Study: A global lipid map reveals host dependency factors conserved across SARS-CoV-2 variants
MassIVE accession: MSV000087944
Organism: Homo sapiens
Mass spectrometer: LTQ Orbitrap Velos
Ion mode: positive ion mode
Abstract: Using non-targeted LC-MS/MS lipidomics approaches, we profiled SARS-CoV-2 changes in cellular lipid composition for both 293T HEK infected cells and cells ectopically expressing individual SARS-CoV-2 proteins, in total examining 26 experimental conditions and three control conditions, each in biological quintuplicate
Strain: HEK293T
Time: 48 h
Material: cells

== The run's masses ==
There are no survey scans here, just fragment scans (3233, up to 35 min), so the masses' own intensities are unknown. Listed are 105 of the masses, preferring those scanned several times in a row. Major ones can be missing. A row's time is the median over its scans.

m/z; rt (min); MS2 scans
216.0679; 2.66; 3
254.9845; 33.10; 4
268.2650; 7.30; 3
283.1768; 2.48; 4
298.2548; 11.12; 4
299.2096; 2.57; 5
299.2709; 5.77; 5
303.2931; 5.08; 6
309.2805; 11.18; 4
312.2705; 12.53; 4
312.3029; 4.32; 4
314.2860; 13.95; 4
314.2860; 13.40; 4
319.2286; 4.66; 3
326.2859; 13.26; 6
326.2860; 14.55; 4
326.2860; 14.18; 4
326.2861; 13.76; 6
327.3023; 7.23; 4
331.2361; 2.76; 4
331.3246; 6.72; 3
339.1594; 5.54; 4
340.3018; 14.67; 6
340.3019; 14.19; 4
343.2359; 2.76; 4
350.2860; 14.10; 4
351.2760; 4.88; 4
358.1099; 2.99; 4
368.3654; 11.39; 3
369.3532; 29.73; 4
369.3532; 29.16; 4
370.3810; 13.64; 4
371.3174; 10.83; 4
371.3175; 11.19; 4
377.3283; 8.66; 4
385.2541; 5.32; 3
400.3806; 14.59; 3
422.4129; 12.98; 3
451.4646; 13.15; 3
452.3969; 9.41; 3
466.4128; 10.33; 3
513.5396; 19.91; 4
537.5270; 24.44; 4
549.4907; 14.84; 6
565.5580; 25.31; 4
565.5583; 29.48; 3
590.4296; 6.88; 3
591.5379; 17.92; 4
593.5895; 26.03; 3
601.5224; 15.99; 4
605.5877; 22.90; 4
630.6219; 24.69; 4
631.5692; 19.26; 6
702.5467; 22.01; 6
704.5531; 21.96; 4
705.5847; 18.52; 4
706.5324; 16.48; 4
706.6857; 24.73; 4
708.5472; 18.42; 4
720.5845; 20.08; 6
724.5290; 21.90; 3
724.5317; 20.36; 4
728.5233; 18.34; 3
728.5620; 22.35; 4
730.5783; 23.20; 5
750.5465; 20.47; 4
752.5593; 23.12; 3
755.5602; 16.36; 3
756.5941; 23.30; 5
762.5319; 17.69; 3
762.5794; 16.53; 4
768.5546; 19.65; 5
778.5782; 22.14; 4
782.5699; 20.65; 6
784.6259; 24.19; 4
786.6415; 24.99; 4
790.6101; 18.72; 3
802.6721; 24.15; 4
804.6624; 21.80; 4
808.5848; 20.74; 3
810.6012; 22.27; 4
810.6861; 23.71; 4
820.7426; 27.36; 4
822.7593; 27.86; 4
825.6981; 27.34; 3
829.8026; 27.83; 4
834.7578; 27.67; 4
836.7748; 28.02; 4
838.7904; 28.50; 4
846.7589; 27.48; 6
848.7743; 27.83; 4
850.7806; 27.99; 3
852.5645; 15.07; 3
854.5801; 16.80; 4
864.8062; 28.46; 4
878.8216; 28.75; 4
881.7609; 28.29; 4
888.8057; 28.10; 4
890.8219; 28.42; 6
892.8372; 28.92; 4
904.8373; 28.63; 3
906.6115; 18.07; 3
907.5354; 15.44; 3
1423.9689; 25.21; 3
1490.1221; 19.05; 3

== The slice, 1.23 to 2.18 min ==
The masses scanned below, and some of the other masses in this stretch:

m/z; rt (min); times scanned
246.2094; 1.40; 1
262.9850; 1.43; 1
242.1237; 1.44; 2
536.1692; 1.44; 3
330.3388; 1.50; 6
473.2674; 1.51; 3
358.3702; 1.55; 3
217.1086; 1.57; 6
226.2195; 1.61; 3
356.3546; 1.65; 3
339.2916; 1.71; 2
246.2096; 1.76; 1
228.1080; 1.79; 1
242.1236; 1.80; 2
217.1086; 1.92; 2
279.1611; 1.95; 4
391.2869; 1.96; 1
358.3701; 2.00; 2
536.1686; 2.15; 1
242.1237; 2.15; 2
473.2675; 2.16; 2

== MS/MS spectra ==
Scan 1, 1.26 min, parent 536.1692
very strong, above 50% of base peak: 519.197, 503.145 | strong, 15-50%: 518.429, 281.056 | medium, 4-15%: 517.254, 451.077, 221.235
Reads as siloxane background ion. This scan alone may not settle the call. Estimated probability 0.88.

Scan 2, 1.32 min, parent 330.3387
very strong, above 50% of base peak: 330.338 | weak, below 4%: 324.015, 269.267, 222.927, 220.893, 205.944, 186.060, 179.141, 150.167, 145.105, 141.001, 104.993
Ion formula probably C20H44NO2+.

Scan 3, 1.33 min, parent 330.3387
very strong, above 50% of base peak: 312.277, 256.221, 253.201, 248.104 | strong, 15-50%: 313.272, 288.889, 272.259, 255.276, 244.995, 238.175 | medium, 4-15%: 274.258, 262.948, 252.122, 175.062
Ion formula probably C20H44NO2+. Much of the strong signal is not assigned to this ion.

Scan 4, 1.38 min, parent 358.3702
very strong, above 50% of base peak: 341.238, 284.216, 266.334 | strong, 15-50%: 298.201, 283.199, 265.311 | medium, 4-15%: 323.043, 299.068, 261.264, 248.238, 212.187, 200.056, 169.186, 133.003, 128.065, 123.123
Ion formula probably C22H48NO2+. This scan alone may not settle the call. Much of the strong signal is not assigned to this ion.

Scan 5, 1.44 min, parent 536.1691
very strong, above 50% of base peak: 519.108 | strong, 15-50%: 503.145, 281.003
Reads as siloxane background ion. This scan alone may not settle the call. Estimated probability 0.89.

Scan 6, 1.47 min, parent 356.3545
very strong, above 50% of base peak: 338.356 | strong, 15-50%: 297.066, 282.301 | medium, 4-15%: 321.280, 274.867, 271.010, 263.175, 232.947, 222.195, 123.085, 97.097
Ion formula probably C22H46NO2+. This scan alone may not settle the call. Much of the strong signal is not assigned to this ion.

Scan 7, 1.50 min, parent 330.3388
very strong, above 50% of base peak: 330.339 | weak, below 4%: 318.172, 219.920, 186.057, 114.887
Ion formula probably C20H44NO2+.

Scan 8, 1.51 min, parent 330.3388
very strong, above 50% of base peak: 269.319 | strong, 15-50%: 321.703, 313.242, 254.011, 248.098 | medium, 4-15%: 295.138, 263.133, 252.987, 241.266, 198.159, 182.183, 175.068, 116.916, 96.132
Ion formula probably C20H44NO2+. Much of the strong signal is not assigned to this ion.

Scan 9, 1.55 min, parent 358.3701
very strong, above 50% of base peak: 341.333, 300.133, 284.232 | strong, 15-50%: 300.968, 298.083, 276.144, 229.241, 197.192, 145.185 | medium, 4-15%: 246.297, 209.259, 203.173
Ion formula probably C22H48NO2+. Much of the strong signal is not assigned to this ion.

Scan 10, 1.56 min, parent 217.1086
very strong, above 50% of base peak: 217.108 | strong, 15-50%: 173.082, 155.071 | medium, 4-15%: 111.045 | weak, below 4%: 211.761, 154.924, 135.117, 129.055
Ranked ion formulas (unconfirmed): C10H17O5+ 0.57. The first would be C10H16O5 as [M+H]+. Assuming C10H17O5+: peaks explained: 173.082 C8H13O4+, 155.071 C8H11O3+, 129.055 C6H9O3+, 111.045 C6H7O2+.

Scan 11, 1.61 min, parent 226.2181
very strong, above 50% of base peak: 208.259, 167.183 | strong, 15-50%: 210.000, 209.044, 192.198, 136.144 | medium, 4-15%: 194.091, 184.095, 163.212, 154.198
Ion formula probably C14H28NO+. This scan alone may not settle the call. Much of the strong signal is not assigned to this ion.

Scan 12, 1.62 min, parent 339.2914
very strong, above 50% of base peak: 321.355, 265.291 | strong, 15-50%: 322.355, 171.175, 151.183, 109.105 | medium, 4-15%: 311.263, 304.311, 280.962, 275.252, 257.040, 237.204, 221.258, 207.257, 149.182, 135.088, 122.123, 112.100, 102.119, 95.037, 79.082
Ion formula probably C21H39O3+. Estimated probability 0.86.
Peak formulas, by exact mass: 265.291 C19H37+ (C2H2O3 lost) | 171.175 C11H23O+

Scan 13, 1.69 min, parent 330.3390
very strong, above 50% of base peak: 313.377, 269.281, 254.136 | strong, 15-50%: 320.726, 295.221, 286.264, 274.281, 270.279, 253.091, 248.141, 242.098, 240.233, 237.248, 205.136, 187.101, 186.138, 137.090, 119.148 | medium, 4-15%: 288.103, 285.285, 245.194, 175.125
The ion is C20H44NO2+. This scan alone may not settle the call. Much of the strong signal is not assigned to this ion.

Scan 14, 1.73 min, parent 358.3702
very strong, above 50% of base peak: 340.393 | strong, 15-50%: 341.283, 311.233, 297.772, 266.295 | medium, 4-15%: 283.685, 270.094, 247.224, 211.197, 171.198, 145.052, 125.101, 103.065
Ion formula probably C22H48NO2+. This scan alone may not settle the call. Much of the strong signal is not assigned to this ion.

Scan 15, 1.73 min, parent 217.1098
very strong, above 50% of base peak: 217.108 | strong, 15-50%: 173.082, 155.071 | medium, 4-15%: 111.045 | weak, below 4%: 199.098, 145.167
Small ions: 173.082 C8H13O4+, 155.071 C8H11O3+.

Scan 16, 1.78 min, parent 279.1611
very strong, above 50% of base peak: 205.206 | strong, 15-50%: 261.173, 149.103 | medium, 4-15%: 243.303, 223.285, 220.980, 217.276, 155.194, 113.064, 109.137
Ion formula probably C16H23O4+. This scan alone may not settle the call. Much of the strong signal is not assigned to this ion.

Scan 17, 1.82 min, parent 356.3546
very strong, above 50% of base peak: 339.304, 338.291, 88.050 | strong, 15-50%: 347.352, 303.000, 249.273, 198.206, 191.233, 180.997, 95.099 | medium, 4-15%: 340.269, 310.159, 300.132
Ion formula probably C22H46NO2+. Much of the strong signal is not assigned to this ion.

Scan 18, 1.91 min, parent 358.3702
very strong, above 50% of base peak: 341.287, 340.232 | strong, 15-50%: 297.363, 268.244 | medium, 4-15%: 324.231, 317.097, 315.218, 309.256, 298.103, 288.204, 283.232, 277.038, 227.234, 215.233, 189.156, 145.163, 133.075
The ion is C22H48NO2+. This scan alone may not settle the call. Much of the strong signal is not assigned to this ion.

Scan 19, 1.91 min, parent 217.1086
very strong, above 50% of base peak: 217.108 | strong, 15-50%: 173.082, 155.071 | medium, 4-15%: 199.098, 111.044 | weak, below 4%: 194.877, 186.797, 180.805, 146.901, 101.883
Precursor loses H2O to 199.098. Ranked ion formulas (unconfirmed): C10H17O5+ 0.85. The first would be C10H16O5 as [M+H]+. Assuming C10H17O5+: fragment formulas: 199.098 C10H15O4+, 173.082 C8H13O4+, 155.071 C8H11O3+, 111.044 C6H7O2+.

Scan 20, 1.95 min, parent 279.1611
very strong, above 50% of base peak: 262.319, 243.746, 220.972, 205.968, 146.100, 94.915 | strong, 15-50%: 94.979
Ion formula probably C16H23O4+. This scan alone may not settle the call.

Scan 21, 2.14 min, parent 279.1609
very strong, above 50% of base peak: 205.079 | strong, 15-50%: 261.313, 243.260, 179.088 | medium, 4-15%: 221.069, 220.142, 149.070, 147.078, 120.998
Ion formula probably C16H23O4+. This scan alone may not settle the call. Much of the strong signal is not assigned to this ion.

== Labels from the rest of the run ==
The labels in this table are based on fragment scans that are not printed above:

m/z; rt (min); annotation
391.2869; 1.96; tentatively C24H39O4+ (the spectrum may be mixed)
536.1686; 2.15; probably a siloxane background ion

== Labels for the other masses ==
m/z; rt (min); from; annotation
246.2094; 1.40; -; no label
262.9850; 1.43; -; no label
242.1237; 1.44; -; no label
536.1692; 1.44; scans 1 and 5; probably a siloxane background ion
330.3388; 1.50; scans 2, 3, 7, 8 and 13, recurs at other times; tentatively C20H44NO2+ (perhaps background, or a peak's tail)
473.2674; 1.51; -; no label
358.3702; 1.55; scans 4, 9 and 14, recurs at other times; tentatively C22H48NO2+ (the spectrum may be mixed) (perhaps background, or a peak's tail)
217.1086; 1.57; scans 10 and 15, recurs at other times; no label (perhaps background, or a peak's tail)
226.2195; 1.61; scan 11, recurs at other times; tentatively C14H28NO+ (the spectrum may be mixed) (perhaps background, or a peak's tail)
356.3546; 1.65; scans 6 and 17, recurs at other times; tentatively C22H46NO2+ (the spectrum may be mixed) (perhaps background, or a peak's tail)
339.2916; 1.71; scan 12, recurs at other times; tentatively C21H39O3+ (perhaps background, or a peak's tail)
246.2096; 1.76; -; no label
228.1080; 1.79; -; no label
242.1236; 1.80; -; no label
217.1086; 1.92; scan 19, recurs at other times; no label (perhaps background, or a peak's tail)
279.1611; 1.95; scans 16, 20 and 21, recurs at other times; tentatively C16H23O4+ (the spectrum may be mixed) (perhaps background, or a peak's tail)
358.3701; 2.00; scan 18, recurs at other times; probably C22H48NO2+ (the spectrum may be mixed) (perhaps background, or a peak's tail)
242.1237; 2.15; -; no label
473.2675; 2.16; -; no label